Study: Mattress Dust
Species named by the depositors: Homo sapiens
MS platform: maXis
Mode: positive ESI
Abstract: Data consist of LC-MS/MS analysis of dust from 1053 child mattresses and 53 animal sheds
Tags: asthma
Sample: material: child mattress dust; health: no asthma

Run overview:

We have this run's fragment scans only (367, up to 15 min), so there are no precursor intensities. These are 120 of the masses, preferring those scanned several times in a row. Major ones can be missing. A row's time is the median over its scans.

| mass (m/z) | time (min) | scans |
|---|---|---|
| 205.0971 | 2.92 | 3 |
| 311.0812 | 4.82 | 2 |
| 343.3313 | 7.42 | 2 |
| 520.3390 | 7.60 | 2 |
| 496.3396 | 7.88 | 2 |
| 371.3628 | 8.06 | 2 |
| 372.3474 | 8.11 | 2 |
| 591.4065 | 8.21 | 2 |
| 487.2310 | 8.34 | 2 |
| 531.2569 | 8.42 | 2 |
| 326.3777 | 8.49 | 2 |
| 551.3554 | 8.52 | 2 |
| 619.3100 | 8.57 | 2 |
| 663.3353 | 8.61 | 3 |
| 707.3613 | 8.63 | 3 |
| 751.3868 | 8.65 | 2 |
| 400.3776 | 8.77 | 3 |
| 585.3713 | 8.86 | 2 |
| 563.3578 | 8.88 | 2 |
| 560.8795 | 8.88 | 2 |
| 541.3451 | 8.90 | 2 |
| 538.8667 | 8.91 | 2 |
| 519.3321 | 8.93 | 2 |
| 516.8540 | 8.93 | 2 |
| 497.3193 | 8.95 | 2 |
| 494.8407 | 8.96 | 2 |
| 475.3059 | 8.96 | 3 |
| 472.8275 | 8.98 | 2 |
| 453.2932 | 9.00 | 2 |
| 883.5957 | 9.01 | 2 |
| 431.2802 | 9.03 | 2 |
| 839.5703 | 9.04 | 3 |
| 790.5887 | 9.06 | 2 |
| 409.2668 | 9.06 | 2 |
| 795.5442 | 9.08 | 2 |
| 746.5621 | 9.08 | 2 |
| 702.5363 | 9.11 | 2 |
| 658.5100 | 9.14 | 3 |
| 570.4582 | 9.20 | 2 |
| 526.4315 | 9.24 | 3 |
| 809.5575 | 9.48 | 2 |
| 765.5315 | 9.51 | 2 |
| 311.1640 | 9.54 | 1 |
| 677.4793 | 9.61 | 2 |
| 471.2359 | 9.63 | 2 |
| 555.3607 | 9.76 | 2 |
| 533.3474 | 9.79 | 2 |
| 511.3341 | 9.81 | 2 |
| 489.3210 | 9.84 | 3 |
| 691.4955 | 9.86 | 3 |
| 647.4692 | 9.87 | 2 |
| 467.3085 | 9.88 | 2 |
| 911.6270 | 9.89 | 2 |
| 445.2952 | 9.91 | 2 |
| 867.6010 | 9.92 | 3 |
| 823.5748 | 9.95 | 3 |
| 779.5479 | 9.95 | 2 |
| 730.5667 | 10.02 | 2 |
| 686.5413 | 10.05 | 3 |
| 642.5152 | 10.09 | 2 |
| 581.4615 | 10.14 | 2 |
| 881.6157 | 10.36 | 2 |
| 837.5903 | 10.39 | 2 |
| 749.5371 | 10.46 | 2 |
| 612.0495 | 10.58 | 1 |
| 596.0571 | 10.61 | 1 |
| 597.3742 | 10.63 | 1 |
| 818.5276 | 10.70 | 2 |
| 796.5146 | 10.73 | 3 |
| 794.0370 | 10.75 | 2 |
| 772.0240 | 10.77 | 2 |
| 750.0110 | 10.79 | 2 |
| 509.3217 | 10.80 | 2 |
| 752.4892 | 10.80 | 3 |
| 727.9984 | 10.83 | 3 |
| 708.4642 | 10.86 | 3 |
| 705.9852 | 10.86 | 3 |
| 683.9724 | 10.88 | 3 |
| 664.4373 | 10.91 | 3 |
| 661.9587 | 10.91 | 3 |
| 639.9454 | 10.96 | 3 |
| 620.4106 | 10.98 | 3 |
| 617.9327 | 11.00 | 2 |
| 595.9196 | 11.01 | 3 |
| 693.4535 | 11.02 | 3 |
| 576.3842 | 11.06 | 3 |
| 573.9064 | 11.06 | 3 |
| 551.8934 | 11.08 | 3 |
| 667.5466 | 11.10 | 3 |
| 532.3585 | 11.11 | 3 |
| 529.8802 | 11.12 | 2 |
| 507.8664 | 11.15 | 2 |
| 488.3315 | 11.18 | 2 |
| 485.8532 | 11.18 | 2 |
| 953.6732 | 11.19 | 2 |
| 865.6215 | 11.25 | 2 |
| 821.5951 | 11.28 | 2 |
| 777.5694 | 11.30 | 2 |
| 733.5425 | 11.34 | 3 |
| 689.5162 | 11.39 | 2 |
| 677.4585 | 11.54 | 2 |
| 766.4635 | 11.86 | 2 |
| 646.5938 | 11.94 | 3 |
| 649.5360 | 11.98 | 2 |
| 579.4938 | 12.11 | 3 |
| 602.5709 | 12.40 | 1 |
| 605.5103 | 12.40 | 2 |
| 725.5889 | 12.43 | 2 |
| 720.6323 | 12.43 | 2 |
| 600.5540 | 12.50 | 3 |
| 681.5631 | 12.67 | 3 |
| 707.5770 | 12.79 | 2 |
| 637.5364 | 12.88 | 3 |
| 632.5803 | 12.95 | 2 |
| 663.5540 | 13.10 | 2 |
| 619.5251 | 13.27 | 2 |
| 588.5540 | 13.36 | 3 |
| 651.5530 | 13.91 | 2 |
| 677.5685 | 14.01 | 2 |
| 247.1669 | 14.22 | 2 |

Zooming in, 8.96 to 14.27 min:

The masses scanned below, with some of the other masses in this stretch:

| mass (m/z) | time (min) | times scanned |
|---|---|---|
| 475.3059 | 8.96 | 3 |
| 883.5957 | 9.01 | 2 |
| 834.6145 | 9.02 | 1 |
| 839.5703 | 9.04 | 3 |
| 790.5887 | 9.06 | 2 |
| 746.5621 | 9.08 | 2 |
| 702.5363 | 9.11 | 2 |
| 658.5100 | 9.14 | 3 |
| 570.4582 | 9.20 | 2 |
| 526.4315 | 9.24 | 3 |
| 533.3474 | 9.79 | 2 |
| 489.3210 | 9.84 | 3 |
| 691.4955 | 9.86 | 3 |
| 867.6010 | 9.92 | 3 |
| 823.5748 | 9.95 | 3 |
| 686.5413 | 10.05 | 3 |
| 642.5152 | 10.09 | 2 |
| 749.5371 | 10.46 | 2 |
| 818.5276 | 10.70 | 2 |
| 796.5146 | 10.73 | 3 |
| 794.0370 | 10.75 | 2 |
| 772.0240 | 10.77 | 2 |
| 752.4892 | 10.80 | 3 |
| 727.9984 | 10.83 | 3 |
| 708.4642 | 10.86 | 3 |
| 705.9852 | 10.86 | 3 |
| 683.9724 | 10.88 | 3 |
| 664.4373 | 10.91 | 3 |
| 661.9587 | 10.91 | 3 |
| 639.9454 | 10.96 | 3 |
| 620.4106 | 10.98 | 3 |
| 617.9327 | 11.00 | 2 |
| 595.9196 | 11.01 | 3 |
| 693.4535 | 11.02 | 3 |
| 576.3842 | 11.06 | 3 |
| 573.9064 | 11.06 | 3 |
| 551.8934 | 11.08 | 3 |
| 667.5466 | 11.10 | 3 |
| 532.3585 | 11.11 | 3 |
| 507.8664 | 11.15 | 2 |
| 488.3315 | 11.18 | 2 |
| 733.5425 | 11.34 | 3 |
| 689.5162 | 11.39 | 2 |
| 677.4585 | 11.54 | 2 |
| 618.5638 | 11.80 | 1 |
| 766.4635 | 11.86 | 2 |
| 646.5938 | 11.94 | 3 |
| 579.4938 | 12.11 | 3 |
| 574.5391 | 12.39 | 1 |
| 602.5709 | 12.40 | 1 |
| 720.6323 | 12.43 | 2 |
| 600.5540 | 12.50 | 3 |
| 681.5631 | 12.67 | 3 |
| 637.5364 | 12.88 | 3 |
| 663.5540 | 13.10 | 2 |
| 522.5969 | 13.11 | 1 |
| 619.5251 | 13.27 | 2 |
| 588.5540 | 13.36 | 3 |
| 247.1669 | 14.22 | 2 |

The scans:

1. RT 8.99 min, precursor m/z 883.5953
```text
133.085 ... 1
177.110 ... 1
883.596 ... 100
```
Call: Ion formula probably C43H88NaO16+. Another ion of the same compound would help confirm this. (p = 0.63)

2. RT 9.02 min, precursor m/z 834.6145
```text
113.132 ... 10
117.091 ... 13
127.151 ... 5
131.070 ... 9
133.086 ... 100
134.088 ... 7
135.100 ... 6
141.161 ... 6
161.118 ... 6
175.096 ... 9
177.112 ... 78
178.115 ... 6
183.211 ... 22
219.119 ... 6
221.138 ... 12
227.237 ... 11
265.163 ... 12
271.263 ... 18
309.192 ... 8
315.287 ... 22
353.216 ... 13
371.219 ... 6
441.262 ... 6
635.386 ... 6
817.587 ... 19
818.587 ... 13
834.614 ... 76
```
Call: Ion formula probably C41H88NO15+. (p = 0.56).
Ranked candidates for C41H84O15 [M+NH4]+:
  33% CCCCCCCCCCCCCOCCOCCOCCOCCOCCOCCOCCOCCOCCOCCOCCOCCOCCOCCO
  8% CC(C)CCCCCCCCCCOCCOCCOCCOCCOCCOCCOCCOCCOCCOCCOCCOCCOCCOCCO
  59% not listed

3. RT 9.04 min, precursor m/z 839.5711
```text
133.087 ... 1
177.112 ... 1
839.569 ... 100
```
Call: Likely formula C41H84O15 ([M+Na]+, ion C41H84NaO15+). (p = 0.71).
Ranked candidates for C41H84O15 [M+Na]+:
  47% CCCCCCCCCCCCCOCCOCCOCCOCCOCCOCCOCCOCCOCCOCCOCCOCCOCCOCCO
  5% CC(C)CCCCCCCCCCOCCOCCOCCOCCOCCOCCOCCOCCOCCOCCOCCOCCOCCOCCO
  48% not listed

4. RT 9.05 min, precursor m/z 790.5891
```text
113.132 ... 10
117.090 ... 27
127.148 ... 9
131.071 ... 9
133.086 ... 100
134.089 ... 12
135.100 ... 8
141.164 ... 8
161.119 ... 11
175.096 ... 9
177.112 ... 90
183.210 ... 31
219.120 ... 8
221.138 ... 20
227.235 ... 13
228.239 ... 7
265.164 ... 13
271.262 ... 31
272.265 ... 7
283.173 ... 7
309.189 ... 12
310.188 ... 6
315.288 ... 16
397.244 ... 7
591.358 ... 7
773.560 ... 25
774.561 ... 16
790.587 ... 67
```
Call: Fragment formulas: 271.262 C17H35O2+, 183.210 C13H27+, 117.090 C6H13O2+. Ion formula probably C39H84NO14+. (p = 0.67).
Ranked candidates for C39H80O14 [M+NH4]+:
  22% CCCCCCCCCCCCCOCCOCCOCCOCCOCCOCCOCCOCCOCCOCCOCCOCCOCCO
  4% CC(C)CCCCCCCCCCOCCOCCOCCOCCOCCOCCOCCOCCOCCOCCOCCOCCOCCO
  74% not listed

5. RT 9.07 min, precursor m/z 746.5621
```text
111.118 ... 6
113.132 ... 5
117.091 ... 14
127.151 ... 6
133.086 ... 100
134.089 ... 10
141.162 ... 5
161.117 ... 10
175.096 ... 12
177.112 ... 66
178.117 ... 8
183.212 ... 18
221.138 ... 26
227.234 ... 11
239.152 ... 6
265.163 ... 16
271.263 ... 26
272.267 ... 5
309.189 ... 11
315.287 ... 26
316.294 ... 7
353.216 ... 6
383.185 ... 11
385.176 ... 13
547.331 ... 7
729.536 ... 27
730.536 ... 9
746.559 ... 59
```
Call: Fragments: 729.536 C37H77O13+, 315.287 C19H39O3+, 271.263 C17H35O2+, 221.138 C10H21O5+. Ion formula probably C37H80NO13+. (p = 0.53).
Ranked candidates for C37H76O13 [M+NH4]+:
  28% CCCCCCCCCCCCCOCCOCCOCCOCCOCCOCCOCCOCCOCCOCCOCCOCCO
  4% CC(C)CCCCCCCCCCOCCOCCOCCOCCOCCOCCOCCOCCOCCOCCOCCOCCO
  3% CCCCCCC(CCCCC)COCCOCCOCCOCCOCCOCCOCCOCCOCCOCCOCCOCCO
  65% not listed

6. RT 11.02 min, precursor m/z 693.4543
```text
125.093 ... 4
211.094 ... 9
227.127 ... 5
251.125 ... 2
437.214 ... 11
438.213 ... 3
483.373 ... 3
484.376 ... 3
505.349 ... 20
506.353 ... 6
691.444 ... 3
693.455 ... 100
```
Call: Assigned product ions: 483.373 C28H51O6+, 437.214 C21H34NaO8+, 125.093 C6H14NaO+. Ion formula probably C37H66NaO10+.

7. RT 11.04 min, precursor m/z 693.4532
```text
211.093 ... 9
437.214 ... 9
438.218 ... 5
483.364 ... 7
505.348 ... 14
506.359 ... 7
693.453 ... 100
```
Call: Peaks explained: 437.214 C21H34NaO8+, 211.093 C9H16NaO4+. Ion formula probably C37H66NaO10+.

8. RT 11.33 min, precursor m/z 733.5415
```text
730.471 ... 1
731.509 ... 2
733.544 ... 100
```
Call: Ion formula probably C38H78NaO11+. Another ion of the same compound would help confirm this.

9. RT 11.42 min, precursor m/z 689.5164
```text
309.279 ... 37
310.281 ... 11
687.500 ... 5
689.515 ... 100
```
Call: Tentatively CCCCCCC=CCCCCCCCC(=O)OC(COC(=O)CCCCCCCCCCCCCCC)COP(=O)(O)OCCC or a related isomer (C38H73O8P, [M+H]+). A better scan would help confirm this. (p = 0.51)

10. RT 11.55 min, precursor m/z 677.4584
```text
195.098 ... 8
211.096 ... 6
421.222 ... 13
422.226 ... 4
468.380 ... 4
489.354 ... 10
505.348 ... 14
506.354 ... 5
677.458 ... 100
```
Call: Assigned product ions: 421.222 C21H34NaO7+, 195.098 C9H16NaO3+. Ion formula probably C37H66NaO9+.

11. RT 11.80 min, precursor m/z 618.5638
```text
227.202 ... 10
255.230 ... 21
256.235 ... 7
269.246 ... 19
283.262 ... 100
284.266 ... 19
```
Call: Fragment formulas: 283.262 C18H35O2+, 269.246 C17H33O2+, 255.230 C16H31O2+, 227.202 C14H27O2+. Likely formula C36H72O6 ([M+NH4]+, ion C36H76NO6+). (p = 0.78).
Ranked candidates for C36H72O6 [M+NH4]+:
  26% 2-[2-[2-(2-dodecoxyethoxy)ethoxy]ethoxy]ethyl hexadecanoate, CCCCCCCCCCCCCCCC(=O)OCCOCCOCCOCCOCCCCCCCCCCCC
  9% CCCCCCCCCCCCCCCCCCCCCCCCCCCC(=O)OCCOCCOCCOCCO (in silico)
  65% not listed

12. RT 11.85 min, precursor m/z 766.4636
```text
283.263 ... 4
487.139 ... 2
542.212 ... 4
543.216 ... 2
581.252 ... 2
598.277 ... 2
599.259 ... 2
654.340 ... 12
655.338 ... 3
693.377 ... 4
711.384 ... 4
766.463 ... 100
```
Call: Fragment formulas: 654.340 C36H44N7O5+, 542.212 C28H28N7O5+. [M+H]+ of C44H59N7O5; best candidate, uncertain: Iscotrizinol, CCCCC(CC)COC(=O)c1ccc(Nc2nc(Nc3ccc(C(=O)NC(C)(C)C)cc3)nc(Nc3ccc(C(=O)OCC(CC)CCCC)cc3)n2)cc1. (p = 0.68).
Ranked candidates for C44H59N7O5 [M+H]+:
  68% Iscotrizinol, CCCCC(CC)COC(=O)c1ccc(Nc2nc(Nc3ccc(C(=O)NC(C)(C)C)cc3)nc(Nc3ccc(C(=O)OCC(CC)CCCC)cc3)n2)cc1
  5% CCCCNC(=O)c1ccc(Nc2nc(Nc3ccc(C(=O)OCC(CC)CCCC)cc3)nc(Nc3ccc(C(=O)OCC(CC)CCCC)cc3)n2)cc1
  27% not listed

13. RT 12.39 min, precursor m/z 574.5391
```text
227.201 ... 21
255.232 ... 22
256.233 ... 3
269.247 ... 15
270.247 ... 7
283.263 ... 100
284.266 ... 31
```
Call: Likely formula C34H68O5 ([M+NH4]+, ion C34H72NO5+). (p = 0.74).
Ranked candidates for C34H68O5 [M+NH4]+:
  22% 2-[2-(2-tetradecoxyethoxy)ethoxy]ethyl tetradecanoate, CCCCCCCCCCCCCCOCCOCCOCCOC(=O)CCCCCCCCCCCCC
  13% 2-[2-(2-dodecoxyethoxy)ethoxy]ethyl hexadecanoate, CCCCCCCCCCCCCCCC(=O)OCCOCCOCCOCCCCCCCCCCCC
  9% CCCCCCCCCCCCCCCCCCCCCCCCCCCC(=O)OCCOCCOCCO (in silico)
  56% not listed

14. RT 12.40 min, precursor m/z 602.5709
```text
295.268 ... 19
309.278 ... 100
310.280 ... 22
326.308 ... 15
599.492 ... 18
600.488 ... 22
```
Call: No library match. Formula candidates: C36H76NO5+ 0.36.

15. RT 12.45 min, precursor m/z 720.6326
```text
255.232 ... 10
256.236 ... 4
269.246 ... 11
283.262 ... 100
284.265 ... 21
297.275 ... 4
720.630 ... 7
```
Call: Assigned ions: 283.262 C18H35O2+, 269.246 C17H33O2+. Tentatively CCCCCCCCCCCCCCCC(=O)OCCOCCOCCOCCOCCOCCOCCCCCCCCCCCCC or a related isomer (C41H82O8, [M+NH4]+). (p = 0.66)

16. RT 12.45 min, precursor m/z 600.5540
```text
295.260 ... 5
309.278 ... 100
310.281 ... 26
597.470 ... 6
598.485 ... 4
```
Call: Assigned ions: 309.278 C20H37O2+, 295.260 C19H35O2+. Ion formula probably C36H74NO5+. (p = 0.73)

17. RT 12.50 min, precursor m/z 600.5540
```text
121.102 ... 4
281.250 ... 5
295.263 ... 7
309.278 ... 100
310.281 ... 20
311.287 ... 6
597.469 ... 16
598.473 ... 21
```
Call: Assigned ions: 309.278 C20H37O2+, 295.263 C19H35O2+, 281.250 C18H33O2+. Ion formula probably C36H74NO5+. (p = 0.73)

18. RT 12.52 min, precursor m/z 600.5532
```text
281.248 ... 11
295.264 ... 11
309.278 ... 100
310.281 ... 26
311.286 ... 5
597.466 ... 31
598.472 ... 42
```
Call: Fragment formulas: 309.278 C20H37O2+, 295.264 C19H35O2+, 281.248 C18H33O2+. Ion formula probably C36H74NO5+. (p = 0.73)

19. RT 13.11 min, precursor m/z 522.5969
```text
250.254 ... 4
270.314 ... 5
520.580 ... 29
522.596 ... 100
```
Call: The ion is C36H76N+.

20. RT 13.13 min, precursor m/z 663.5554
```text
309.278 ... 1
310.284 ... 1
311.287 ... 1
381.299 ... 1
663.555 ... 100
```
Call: Fragment formulas: 381.299 C23H41O4+, 309.278 C20H37O2+. Ion formula probably C41H75O6+.

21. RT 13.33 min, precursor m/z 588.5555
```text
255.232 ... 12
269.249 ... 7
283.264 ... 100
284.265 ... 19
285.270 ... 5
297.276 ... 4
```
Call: Assigned product ions: 297.276 C19H37O2+, 283.264 C18H35O2+, 269.249 C17H33O2+, 255.232 C16H31O2+. Tentatively the lipid MG 32:0;O (C35H70O5, [M+NH4]+). (p = 0.53)

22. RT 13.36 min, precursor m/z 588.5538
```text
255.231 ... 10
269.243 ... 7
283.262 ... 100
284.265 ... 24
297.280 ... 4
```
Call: Fragments: 283.262 C18H35O2+, 255.231 C16H31O2+. Likely formula C35H70O5 ([M+NH4]+, ion C35H74NO5+). (p = 0.82).
Ranked candidates for C35H70O5 [M+NH4]+:
  43% 2-[2-(2-tridecoxyethoxy)ethoxy]ethyl hexadecanoate, CCCCCCCCCCCCCCCC(=O)OCCOCCOCCOCCCCCCCCCCCCC
  57% not listed

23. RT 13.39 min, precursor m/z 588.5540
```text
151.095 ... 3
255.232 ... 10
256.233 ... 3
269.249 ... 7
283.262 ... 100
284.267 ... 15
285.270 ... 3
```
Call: Tentatively 2-[2-(2-tridecoxyethoxy)ethoxy]ethyl hexadecanoate, CCCCCCCCCCCCCCCC(=O)OCCOCCOCCOCCCCCCCCCCCCC or a related isomer (C35H70O5, [M+NH4]+). A better scan would help confirm this. (p = 0.50).
Ranked candidates for C35H70O5 [M+NH4]+:
  31% 2-[2-(2-tridecoxyethoxy)ethoxy]ethyl hexadecanoate, CCCCCCCCCCCCCCCC(=O)OCCOCCOCCOCCCCCCCCCCCCC
  69% not listed

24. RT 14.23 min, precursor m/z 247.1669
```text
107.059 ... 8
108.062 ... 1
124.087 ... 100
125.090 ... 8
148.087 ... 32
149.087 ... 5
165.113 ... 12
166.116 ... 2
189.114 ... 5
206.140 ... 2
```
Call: Peaks explained: 165.113 C8H13N4+, 148.087 C8H10N3+, 124.087 C6H10N3+. Ion formula probably C12H19N6+. (p = 0.74)

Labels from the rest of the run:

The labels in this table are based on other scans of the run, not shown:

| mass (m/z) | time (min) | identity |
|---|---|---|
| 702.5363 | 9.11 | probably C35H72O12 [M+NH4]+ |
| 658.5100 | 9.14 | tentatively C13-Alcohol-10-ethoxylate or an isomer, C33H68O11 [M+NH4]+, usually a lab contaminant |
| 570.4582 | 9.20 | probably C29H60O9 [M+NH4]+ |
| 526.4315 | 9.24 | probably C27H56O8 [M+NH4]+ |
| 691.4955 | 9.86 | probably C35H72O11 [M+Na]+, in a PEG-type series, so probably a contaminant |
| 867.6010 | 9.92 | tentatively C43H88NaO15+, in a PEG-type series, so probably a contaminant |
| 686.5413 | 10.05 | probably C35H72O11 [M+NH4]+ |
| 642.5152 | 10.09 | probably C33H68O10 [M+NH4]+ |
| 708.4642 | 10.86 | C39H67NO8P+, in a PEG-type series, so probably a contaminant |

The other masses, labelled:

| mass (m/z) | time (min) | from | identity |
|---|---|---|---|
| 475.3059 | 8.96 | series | likely a PEG-type polymer or detergent, one of a series 44.026 Da apart in neutral mass |
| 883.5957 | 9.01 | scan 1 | tentatively C43H88NaO16+, in a PEG-type series, so probably a contaminant |
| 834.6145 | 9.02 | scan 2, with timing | probably [M+NH4]+ of the molecule that gives 839.5703 (C41H84O15), in a PEG-type series, so probably a contaminant |
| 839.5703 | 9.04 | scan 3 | probably C41H84O15 [M+Na]+, in a PEG-type series, so probably a contaminant |
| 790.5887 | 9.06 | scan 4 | tentatively C39H84NO14+ |
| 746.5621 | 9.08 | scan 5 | tentatively C37H80NO13+ |
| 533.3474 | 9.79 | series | likely a PEG-type polymer or detergent, one of a series 44.026 Da apart in neutral mass |
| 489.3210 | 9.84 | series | likely a PEG-type polymer or detergent, one of a series 44.026 Da apart in neutral mass |
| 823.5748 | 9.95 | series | likely a PEG-type polymer or detergent, one of a series 44.026 Da apart in neutral mass |
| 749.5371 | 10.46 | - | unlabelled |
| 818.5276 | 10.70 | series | likely a PEG-type polymer or detergent, one of a series 44.026 Da apart in neutral mass |
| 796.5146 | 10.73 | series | likely a PEG-type polymer or detergent, one of a series 44.026 Da apart in neutral mass |
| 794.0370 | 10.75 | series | likely a PEG-type polymer or detergent, one of a series 44.026 Da apart in neutral mass |
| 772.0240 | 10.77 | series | likely a PEG-type polymer or detergent, one of a series 44.026 Da apart in neutral mass |
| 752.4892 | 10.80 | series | likely a PEG-type polymer or detergent, one of a series 44.026 Da apart in neutral mass |
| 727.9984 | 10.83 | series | likely a PEG-type polymer or detergent, one of a series 44.026 Da apart in neutral mass |
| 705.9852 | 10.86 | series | likely a PEG-type polymer or detergent, one of a series 44.026 Da apart in neutral mass |
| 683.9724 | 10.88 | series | likely a PEG-type polymer or detergent, one of a series 44.026 Da apart in neutral mass |
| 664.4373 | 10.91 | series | likely a PEG-type polymer or detergent, one of a series 44.026 Da apart in neutral mass |
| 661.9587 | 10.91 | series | likely a PEG-type polymer or detergent, one of a series 44.026 Da apart in neutral mass |
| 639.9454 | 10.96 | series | likely a PEG-type polymer or detergent, one of a series 44.026 Da apart in neutral mass |
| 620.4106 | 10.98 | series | likely a PEG-type polymer or detergent, one of a series 44.026 Da apart in neutral mass |
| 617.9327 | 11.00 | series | likely a PEG-type polymer or detergent, one of a series 44.026 Da apart in neutral mass |
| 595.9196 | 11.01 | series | likely a PEG-type polymer or detergent, one of a series 44.026 Da apart in neutral mass |
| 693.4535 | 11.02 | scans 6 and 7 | tentatively C37H66NaO10+ |
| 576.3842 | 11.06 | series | likely a PEG-type polymer or detergent, one of a series 44.026 Da apart in neutral mass |
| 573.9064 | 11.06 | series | likely a PEG-type polymer or detergent, one of a series 44.026 Da apart in neutral mass |
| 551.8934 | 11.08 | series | likely a PEG-type polymer or detergent, one of a series 44.026 Da apart in neutral mass |
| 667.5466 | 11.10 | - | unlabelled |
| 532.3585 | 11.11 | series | likely a PEG-type polymer or detergent, one of a series 44.026 Da apart in neutral mass |
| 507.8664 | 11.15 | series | likely a PEG-type polymer or detergent, one of a series 44.026 Da apart in neutral mass |
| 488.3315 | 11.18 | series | likely a PEG-type polymer or detergent, one of a series 44.026 Da apart in neutral mass |
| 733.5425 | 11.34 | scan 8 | tentatively C38H78NaO11+, in a PEG-type series, so probably a contaminant |
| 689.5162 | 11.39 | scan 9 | tentatively CCCCCCC=CCCCCCCCC(=O)OC(COC(=O)CCCCCCCCCCCCCCC)COP(=O)(O)OCCC or an isomer, C38H73O8P [M+H]+, though it lies in a PEG-type series |
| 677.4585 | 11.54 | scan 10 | tentatively C37H66NaO9+ |
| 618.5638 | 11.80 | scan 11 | probably C36H72O6 [M+NH4]+ |
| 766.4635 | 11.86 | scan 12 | tentatively Iscotrizinol, C44H59N7O5 [M+H]+, usually a lab contaminant |
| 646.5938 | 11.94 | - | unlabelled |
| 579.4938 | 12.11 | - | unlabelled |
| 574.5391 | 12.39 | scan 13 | probably C34H68O5 [M+NH4]+ |
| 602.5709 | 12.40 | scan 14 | unlabelled |
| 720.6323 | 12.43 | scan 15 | tentatively CCCCCCCCCCCCCCCC(=O)OCCOCCOCCOCCOCCOCCOCCCCCCCCCCCCC or an isomer, C41H82O8 [M+NH4]+, usually a lab contaminant |
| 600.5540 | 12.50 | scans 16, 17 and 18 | tentatively C36H74NO5+ |
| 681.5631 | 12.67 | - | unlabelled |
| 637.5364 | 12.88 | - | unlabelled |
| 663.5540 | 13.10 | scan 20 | tentatively C41H75O6+ |
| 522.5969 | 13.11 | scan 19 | probably C36H76N+ |
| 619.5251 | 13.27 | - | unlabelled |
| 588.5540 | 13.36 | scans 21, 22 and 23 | tentatively MG 32:0;O, C35H70O5 [M+NH4]+ |
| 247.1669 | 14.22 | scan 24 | tentatively C12H19N6+ |

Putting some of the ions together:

- At 9.04 min, 2 masses probably come from one molecule, C41H84O15, in a PEG-type series, so probably a contaminant: 839.5703 [M+Na]+ and 834.6145 [M+NH4]+.